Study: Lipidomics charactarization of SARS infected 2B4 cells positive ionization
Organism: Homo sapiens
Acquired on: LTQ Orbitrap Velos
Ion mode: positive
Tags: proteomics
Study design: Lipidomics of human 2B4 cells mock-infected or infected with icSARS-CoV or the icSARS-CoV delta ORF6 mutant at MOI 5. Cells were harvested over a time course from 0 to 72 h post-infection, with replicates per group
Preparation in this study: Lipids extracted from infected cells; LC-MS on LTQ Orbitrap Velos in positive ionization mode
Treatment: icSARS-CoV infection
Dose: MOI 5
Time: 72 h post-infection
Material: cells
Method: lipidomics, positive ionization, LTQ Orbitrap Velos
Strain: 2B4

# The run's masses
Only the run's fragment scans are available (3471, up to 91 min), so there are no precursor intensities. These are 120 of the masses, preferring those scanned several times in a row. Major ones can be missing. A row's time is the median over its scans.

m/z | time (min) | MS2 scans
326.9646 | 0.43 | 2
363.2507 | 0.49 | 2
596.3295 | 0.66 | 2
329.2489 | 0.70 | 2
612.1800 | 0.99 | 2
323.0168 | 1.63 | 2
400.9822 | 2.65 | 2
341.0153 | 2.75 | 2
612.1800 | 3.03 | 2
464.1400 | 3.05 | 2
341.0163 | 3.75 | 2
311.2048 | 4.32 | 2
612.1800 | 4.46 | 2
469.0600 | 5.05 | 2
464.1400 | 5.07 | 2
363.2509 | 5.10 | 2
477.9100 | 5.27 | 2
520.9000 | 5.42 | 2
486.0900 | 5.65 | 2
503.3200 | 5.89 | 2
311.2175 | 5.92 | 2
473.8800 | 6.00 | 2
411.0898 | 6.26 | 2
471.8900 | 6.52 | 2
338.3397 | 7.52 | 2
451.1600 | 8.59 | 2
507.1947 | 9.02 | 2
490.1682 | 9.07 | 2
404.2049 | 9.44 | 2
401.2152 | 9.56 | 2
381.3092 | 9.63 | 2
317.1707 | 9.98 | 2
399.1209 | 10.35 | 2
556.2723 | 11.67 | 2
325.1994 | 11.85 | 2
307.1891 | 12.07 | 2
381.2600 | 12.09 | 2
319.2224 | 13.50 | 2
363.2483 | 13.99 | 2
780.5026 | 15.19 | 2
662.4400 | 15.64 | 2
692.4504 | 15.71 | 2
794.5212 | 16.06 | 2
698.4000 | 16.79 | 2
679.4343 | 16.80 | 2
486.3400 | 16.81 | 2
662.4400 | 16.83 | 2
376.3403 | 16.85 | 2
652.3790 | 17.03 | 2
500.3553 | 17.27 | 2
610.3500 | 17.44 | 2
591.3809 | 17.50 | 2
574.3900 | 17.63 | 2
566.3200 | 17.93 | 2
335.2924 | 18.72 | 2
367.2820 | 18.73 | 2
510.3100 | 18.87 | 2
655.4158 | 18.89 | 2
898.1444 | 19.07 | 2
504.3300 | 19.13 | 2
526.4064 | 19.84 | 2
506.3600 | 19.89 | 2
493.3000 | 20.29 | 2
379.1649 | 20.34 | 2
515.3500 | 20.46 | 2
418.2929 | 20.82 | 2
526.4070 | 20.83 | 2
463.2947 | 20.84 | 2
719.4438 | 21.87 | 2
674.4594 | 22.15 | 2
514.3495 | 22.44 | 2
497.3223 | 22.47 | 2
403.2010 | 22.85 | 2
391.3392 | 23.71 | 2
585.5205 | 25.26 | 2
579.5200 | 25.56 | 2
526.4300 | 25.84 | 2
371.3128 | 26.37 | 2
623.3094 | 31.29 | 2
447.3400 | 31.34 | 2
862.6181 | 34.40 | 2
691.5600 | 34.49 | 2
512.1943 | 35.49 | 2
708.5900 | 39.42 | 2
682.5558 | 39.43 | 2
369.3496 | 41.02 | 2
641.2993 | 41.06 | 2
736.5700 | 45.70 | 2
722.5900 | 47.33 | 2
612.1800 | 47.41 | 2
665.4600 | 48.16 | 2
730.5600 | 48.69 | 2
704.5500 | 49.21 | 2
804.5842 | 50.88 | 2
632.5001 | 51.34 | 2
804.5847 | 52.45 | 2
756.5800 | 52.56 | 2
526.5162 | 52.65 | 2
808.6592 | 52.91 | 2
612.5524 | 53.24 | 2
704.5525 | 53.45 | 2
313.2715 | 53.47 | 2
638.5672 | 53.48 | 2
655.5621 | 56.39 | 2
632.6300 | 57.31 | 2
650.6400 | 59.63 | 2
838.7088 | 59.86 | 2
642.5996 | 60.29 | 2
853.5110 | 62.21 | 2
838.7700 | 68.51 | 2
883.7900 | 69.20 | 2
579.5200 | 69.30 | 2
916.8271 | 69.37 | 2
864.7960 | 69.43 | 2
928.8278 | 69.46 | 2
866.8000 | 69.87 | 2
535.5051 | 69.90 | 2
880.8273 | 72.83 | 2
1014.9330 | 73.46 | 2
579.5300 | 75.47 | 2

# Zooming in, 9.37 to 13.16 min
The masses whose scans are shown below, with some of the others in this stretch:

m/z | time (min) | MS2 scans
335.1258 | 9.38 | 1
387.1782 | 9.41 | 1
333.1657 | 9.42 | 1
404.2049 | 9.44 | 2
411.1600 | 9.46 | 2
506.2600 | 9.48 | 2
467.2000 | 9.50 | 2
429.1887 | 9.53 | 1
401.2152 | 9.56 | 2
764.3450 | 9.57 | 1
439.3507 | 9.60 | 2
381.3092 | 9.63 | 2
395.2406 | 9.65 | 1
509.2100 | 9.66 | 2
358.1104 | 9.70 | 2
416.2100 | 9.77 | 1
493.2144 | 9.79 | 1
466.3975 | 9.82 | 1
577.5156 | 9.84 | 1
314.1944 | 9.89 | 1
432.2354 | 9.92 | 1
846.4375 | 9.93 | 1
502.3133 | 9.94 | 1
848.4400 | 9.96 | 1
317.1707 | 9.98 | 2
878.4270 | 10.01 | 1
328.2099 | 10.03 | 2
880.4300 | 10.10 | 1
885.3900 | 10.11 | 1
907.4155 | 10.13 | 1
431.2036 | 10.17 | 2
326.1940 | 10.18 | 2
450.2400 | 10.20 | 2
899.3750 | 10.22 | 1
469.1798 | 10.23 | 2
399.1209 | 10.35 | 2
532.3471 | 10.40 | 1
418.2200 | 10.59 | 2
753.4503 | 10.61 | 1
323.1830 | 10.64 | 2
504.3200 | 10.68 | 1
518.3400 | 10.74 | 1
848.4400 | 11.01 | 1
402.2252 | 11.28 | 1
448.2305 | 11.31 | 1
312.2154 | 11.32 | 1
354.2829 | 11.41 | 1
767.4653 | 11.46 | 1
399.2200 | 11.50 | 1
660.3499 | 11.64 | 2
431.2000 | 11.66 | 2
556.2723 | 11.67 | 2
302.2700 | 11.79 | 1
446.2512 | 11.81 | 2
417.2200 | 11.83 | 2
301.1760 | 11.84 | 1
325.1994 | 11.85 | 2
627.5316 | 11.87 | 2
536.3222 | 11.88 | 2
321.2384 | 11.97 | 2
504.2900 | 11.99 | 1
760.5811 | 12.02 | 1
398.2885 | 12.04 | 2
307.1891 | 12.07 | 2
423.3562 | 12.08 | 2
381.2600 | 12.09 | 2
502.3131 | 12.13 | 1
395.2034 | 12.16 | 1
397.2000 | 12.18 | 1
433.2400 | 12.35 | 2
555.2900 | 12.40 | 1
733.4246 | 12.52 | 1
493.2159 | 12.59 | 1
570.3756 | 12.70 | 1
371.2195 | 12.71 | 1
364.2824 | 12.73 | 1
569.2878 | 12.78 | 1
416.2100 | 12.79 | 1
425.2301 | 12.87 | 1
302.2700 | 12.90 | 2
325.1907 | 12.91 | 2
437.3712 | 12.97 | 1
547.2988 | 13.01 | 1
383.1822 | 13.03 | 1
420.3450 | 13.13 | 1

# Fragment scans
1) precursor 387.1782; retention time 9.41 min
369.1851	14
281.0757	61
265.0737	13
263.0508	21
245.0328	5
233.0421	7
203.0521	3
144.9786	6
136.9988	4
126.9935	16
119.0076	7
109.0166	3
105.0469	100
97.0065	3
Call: Ion formula probably C22H27O6+. This scan alone may not settle the call. Some main peaks are unassigned, so the spectrum may be mixed.

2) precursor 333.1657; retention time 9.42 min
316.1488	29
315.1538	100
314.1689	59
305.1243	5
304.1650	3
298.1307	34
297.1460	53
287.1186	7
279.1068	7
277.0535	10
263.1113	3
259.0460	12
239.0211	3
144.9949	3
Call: Ion formula probably C17H26NaO5+.

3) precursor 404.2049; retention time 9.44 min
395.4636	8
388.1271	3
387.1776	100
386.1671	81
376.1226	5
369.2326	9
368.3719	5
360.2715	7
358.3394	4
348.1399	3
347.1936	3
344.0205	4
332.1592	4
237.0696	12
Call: Ion formula probably C22H30NO6+. Confidence 0.68.
Candidates for C22H26O6 [M+NH4]+, with the chance of each: 18% Schisanhenol B, COc1cc2c(c(O)c1OC)-c1c(cc3c(c1OC)OCO3)CC(C)C(C)C2; 8% (+)Gomisin-M2, COc1cc2c(c(OC)c1OC)-c1c(cc3c(c1O)OCO3)CC(C)C(C)C2; 74% something else
Peaks: m/z 387.1776 C22H27O6+ loss of NH3

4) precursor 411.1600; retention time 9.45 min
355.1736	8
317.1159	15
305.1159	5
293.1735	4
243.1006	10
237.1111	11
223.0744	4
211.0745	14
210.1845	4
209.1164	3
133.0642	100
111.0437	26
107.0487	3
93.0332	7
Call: Ranked ion formulas (unconfirmed): C24H27O4S+ 0.84. If right, neutral C24H26O4S, [M+H]+. Under C24H27O4S+: fragment formulas: 317.1159 C21H17O3+, 305.1159 C20H17O3+, 243.1006 C15H15O3+, 237.1111 C13H17O4+, 211.0745 C14H11O2+, 133.0642 C9H9O+, 111.0437 C6H7O2+, 93.0332 C6H5O+.

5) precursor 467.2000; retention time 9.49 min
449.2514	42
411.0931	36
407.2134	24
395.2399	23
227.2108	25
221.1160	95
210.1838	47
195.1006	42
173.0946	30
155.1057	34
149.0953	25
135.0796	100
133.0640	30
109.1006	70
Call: Low-mass fragments fit 155.1057 C9H15O2+, 149.0953 C10H13O+, 135.0796 C9H11O+, 109.1006 C8H13+. Ranked ion formulas (unconfirmed): C22H31N2O9+ 0.17.

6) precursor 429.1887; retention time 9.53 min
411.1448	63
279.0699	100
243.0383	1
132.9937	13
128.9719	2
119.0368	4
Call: Ion formula probably C24H29O7+. This scan alone may not settle the call. Some main peaks are unassigned, so the spectrum may be mixed.

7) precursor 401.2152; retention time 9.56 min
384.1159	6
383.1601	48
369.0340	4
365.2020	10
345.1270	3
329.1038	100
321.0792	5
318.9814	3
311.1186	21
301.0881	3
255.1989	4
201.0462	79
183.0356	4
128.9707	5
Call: The ion is C20H33O8+. This scan alone may not settle the call. Some main peaks are unassigned, so the spectrum may be mixed.

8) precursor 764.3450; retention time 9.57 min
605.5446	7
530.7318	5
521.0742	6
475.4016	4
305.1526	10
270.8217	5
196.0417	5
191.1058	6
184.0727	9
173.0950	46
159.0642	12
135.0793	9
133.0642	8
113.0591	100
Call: C38H54NO15+; most likely C38H50O15 as [M+NH4]+. No structure assigned. Confidence 0.71.
Peaks: m/z 113.0591 C6H9O2+; m/z 133.0642 C9H9O+; m/z 135.0793 C9H11O+; m/z 159.0642 C7H11O4+; m/z 173.0950 C12H13O+; m/z 191.1058 C12H15O2+; m/z 305.1526 C21H21O2+

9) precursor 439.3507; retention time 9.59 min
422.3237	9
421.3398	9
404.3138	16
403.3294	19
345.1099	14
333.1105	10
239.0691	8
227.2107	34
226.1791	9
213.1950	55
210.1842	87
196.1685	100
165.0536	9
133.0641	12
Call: The ion is C25H47N2O4+. Confidence 0.94.
Peaks: m/z 133.0641 C9H9O+; m/z 165.0536 C9H9O3+; m/z 196.1685 C12H22NO+; m/z 210.1842 C13H24NO+; m/z 213.1950 C12H25N2O+; m/z 226.1791 C13H24NO2+; m/z 227.2107 C13H27N2O+; m/z 403.3294 C25H43N2O2+ loss of 2 H2O; m/z 404.3138 C25H42NO3+ loss of H2O + NH3; m/z 421.3398 C25H45N2O3+ loss of H2O; m/z 422.3237 C25H44NO4+ loss of NH3

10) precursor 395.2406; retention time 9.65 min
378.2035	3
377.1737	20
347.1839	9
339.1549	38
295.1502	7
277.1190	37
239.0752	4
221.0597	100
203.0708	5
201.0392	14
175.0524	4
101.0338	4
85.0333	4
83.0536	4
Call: Ion formula probably C22H35O6+. This ion alone may not settle the call. Some main peaks are unassigned, so the spectrum may be mixed.

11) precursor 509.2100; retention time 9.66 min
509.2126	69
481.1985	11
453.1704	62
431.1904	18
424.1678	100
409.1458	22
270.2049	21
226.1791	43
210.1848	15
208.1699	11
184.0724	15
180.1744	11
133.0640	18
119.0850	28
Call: Low-mass fragments fit 119.0850 C9H11+.

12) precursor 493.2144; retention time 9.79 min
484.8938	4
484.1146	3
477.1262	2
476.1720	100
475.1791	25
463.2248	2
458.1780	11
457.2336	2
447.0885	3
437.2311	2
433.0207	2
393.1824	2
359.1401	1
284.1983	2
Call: Ion formula probably C24H33N2O9+. This scan alone may not settle the call. Some main peaks are unassigned, so the spectrum may be mixed.

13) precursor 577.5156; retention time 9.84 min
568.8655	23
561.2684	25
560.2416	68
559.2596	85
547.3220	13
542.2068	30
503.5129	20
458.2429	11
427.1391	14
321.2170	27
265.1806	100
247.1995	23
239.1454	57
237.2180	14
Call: The ion is C37H69O4+. This scan alone may not settle the call.

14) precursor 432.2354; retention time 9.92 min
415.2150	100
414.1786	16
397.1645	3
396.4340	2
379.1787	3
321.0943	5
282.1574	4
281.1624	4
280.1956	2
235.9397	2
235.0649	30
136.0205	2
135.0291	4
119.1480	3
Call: Ion formula probably C24H34NO6+. This scan alone may not settle the call.

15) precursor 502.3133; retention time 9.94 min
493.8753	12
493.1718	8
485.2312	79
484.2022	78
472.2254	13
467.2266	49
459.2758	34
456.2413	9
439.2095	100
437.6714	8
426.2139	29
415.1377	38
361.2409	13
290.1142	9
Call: The ion is C29H44NO6+. This scan alone may not settle the call. Some main peaks are unassigned, so the spectrum may be mixed.

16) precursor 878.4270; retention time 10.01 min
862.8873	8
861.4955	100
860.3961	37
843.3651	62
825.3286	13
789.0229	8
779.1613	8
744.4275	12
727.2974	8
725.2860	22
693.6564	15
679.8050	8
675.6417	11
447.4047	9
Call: Ion formula probably C48H64NO14+. This ion alone may not settle the call.

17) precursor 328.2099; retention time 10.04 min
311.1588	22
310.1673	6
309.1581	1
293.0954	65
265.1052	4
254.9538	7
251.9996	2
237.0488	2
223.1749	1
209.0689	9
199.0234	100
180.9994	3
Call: The ion is C17H30NO5+. This scan alone may not settle the call. Some main peaks are unassigned, so the spectrum may be mixed.

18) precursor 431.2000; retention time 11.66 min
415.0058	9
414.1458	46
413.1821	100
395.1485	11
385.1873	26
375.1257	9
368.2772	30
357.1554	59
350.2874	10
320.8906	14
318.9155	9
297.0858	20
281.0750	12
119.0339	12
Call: Ion formula probably C22H32NaO7+. This scan alone may not settle the call. Some main peaks are unassigned, so the spectrum may be mixed.

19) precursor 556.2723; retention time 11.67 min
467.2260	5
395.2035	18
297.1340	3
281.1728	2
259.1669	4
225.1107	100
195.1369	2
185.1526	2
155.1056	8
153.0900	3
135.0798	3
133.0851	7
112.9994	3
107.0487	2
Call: C27H42NO11+; most likely C27H38O11 as [M+NH4]+. No structure assigned. Confidence 0.82. Likely class: Carboxylic acids and derivatives.
Candidates for C27H38O11 [M+NH4]+, with the chance of each: 46% C=CC(=O)OCC(CC)(COCCC(=O)OCC(CC)(COC(=O)C=C)COC(=O)C=C)COC(=O)C=C; 4% C=CC(=O)OCCC(=O)OCC(CC)(COCC(CC)(COC(=O)C=C)COC(=O)C=C)COC(=O)C=C (in silico); 50% something else
Peaks: m/z 133.0851 C6H13O3+; m/z 155.1056 C9H15O2+; m/z 225.1107 C12H17O4+; m/z 395.2035 C21H31O7+ loss of C6H11NO4; m/z 467.2260 C24H35O9+ loss of C3H7NO2

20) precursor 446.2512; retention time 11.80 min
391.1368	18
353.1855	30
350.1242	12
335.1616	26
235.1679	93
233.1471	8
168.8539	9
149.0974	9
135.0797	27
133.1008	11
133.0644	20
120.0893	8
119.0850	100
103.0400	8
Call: C25H36NO6+; most likely C25H32O6 as [M+NH4]+. No structure assigned. This scan alone may not settle the call. Confidence 0.71.
Peaks: m/z 119.0850 C9H11+; m/z 133.0644 C9H9O+; m/z 133.1008 C10H13+; m/z 135.0797 C9H11O+; m/z 235.1679 C15H23O2+; m/z 335.1616 C22H23O3+

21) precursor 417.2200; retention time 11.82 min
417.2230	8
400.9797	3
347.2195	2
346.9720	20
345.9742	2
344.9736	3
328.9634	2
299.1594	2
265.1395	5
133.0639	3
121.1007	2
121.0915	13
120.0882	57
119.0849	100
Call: Low-mass fragments fit 119.0849 C9H11+. Ranked ion formulas (unconfirmed): C19H33N2O8+ 0.12.

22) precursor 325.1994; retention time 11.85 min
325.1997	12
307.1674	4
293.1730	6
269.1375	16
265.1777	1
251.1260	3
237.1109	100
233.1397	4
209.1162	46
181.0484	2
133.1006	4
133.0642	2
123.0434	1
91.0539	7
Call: Ion formula probably C18H29O5+. This scan alone may not settle the call. Confidence 0.69.
Peaks: m/z 91.0539 C7H7+; m/z 133.1006 C10H13+ loss of C8H16O5; m/z 209.1162 C12H17O3+ loss of C6H12O2; m/z 237.1109 C13H17O4+ loss of C5H12O; m/z 269.1375 C14H21O5+ loss of C4H8; m/z 293.1730 C17H25O4+ loss of CH4O; m/z 325.1997 precursor

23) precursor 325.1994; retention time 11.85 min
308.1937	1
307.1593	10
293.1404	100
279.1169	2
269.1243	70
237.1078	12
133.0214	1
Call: Ion formula probably C18H29O5+. This scan alone may not settle the call. Some main peaks are unassigned, so the spectrum may be mixed.

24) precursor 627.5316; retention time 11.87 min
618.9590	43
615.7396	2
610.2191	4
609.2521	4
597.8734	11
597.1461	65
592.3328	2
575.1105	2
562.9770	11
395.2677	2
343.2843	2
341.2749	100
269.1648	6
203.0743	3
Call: Ion formula probably C41H71O4+. Some main peaks are unassigned, so the spectrum may be mixed.

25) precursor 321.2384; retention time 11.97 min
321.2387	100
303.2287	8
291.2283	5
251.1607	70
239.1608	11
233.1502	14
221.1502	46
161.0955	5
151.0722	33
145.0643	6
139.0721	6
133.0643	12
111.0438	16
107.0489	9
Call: Ion formula probably C18H34NaO3+. The call may need more than this one scan. Confidence 0.57.
Peaks: m/z 107.0489 C7H7O+; m/z 111.0438 C6H7O2+; m/z 139.0721 C6H12NaO2+ loss of C12H22O; m/z 151.0722 C7H12NaO2+ loss of C11H22O; m/z 221.1502 C12H22NaO2+ loss of C6H12O; m/z 233.1502 C13H22NaO2+ loss of C5H12O; m/z 239.1608 C12H24NaO3+ loss of C6H10; m/z 251.1607 C13H24NaO3+ loss of C5H10; m/z 291.2283 C17H32NaO2+ loss of CH2O; m/z 303.2287 C18H32NaO2+ loss of H2O; m/z 321.2387 precursor

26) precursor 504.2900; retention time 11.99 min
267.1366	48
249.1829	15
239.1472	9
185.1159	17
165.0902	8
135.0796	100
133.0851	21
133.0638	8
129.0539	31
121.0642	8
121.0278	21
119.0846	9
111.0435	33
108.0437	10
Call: Low-mass fragments fit 135.0796 C9H11O+, 133.0851 C6H13O3+, 129.0539 C6H9O3+, 121.0642 C8H9O+, 119.0846 C9H11+, 111.0435 C6H7O2+, 108.0437 C6H6NO+. Ranked ion formulas (unconfirmed): C21H47NO10P+ 0.11.

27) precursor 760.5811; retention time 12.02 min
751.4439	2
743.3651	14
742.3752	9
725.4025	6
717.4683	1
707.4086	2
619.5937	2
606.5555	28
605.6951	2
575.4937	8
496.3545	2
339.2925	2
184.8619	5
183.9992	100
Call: Ion formula probably C42H83NO8P+. This scan alone may not settle the call. Confidence 0.81.
Peaks: m/z 183.9992 C3H7NO6P+; m/z 606.5555 C35H77NO4P+ loss of C7H6O4

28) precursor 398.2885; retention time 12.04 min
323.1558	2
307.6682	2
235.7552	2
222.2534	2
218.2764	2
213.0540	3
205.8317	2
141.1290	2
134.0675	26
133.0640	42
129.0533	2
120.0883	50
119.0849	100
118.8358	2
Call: Ion formula probably C22H40NO5+. This scan alone may not settle the call. Confidence 0.79.
Peaks: m/z 119.0849 C9H11+; m/z 133.0640 C9H9O+

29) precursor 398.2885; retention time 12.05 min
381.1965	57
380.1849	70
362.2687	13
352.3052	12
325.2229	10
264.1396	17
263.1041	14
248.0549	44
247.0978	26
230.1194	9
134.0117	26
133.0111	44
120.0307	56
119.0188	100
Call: Ion formula probably C22H40NO5+. This scan alone may not settle the call. Some main peaks are unassigned, so the spectrum may be mixed.

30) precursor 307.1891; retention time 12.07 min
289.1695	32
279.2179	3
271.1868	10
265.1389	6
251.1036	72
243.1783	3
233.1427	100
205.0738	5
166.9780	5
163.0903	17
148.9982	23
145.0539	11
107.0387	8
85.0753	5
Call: The ion is C18H27O4+. This scan alone may not settle the call. Some main peaks are unassigned, so the spectrum may be mixed.

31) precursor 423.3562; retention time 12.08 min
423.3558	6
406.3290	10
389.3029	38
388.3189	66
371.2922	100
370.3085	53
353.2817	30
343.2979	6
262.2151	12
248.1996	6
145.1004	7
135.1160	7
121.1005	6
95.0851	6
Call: Precursor loses NH3 to 406.3290, H2O + NH3 to 388.3189. Ranked ion formulas (unconfirmed): C25H47N2O3+ 0.85. If right, neutral C25H46N2O3, [M+H]+. Under C25H47N2O3+: assigned ions: 406.3290 C25H44NO3+, 388.3189 C25H42NO2+, 370.3085 C25H40NO+, 343.2979 C24H39O+, 262.2151 C17H28NO+, 248.1996 C16H26NO+, 145.1004 C11H13+, 135.1160 C10H15+, 121.1005 C9H13+, 95.0851 C7H11+.

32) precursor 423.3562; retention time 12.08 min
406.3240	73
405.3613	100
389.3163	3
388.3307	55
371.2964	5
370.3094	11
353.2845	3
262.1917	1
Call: Ion formula probably C25H47N2O3+. Some main peaks are unassigned, so the spectrum may be mixed.

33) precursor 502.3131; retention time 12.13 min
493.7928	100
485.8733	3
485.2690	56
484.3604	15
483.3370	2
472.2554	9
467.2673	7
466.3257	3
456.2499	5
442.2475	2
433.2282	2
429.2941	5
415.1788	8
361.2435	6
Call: Ion formula probably C29H44NO6+. This scan alone may not settle the call. Some main peaks are unassigned, so the spectrum may be mixed.

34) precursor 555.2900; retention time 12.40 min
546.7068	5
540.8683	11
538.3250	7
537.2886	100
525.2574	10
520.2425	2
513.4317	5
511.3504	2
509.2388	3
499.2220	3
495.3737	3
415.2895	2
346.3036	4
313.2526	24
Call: Ion formula probably C30H44NaO8+. Some main peaks are unassigned, so the spectrum may be mixed.

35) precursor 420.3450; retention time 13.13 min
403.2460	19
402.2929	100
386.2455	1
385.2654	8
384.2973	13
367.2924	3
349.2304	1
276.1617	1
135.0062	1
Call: Ion formula probably C26H46NO3+. Some main peaks are unassigned, so the spectrum may be mixed.

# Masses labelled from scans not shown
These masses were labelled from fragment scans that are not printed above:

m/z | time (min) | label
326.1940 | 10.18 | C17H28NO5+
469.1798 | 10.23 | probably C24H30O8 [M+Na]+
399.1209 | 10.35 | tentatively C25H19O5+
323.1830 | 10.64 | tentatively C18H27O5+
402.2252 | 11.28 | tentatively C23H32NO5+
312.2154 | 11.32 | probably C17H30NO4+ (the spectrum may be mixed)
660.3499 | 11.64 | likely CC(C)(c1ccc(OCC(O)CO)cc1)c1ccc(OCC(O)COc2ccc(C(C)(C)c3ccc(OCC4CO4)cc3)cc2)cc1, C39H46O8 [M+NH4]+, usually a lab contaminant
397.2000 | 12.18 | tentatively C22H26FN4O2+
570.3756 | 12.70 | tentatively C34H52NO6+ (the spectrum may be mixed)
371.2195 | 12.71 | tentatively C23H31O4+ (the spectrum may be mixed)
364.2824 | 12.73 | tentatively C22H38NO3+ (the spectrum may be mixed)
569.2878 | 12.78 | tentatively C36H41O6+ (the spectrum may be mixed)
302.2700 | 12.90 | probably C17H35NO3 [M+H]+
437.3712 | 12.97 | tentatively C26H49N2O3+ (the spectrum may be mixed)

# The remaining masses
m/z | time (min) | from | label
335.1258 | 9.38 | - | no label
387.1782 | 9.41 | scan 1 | tentatively C22H27O6+ (the spectrum may be mixed)
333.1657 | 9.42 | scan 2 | tentatively C17H26NaO5+
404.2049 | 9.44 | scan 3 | tentatively C22H30NO6+
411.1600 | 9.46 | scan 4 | no label
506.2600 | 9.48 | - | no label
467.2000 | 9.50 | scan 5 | no label
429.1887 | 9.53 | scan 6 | tentatively C24H29O7+ (the spectrum may be mixed)
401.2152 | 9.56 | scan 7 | probably C20H33O8+ (the spectrum may be mixed)
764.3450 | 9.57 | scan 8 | probably C38H50O15 [M+NH4]+
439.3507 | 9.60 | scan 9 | C25H47N2O4+
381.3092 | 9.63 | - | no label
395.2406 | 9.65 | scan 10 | tentatively C22H35O6+ (the spectrum may be mixed)
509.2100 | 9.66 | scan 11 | no label
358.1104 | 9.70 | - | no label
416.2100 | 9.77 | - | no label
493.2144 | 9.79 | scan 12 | tentatively C24H33N2O9+ (the spectrum may be mixed)
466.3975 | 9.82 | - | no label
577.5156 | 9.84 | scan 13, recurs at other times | probably C37H69O4+ (perhaps background, or a peak's tail)
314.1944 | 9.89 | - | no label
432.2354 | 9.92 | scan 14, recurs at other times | tentatively C24H34NO6+ (perhaps background, or a peak's tail)
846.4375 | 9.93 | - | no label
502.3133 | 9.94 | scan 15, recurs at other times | probably C29H44NO6+ (the spectrum may be mixed) (perhaps background, or a peak's tail)
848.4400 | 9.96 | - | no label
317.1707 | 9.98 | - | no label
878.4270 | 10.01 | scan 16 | tentatively C48H64NO14+
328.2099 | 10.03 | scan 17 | probably C17H30NO5+ (the spectrum may be mixed)
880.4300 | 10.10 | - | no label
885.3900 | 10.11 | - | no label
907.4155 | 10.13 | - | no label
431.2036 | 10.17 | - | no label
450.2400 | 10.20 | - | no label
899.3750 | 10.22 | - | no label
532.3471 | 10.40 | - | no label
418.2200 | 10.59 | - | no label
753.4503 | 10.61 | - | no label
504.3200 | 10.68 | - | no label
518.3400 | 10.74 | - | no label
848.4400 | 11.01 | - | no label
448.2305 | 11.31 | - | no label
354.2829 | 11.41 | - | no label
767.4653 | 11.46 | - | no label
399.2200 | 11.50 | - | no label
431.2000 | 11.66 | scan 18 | tentatively C22H32NaO7+ (the spectrum may be mixed)
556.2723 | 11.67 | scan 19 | probably C27H38O11 [M+NH4]+
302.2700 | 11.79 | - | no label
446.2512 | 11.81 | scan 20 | probably C25H32O6 [M+NH4]+
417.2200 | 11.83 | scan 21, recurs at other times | no label (perhaps background, or a peak's tail)
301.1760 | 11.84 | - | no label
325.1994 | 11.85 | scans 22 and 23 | tentatively C18H29O5+
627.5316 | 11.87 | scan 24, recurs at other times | tentatively C41H71O4+ (the spectrum may be mixed) (perhaps background, or a peak's tail)
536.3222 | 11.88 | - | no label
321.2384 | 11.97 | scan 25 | tentatively C18H34NaO3+
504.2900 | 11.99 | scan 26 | no label
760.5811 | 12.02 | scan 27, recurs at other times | tentatively C42H83NO8P+ (perhaps background, or a peak's tail)
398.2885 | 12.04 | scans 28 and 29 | tentatively C22H40NO5+
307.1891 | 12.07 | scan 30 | probably C18H27O4+ (the spectrum may be mixed)
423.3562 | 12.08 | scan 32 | tentatively C25H47N2O3+ (the spectrum may be mixed)
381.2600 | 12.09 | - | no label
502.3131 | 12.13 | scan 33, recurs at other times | tentatively C29H44NO6+ (the spectrum may be mixed) (perhaps background, or a peak's tail)
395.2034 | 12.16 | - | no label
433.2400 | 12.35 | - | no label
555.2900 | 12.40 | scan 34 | tentatively C30H44NaO8+ (the spectrum may be mixed)
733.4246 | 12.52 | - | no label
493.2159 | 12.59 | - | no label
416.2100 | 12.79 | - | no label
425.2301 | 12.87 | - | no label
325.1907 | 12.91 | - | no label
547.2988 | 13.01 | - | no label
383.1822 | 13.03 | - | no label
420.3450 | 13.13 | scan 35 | tentatively C26H46NO3+ (the spectrum may be mixed)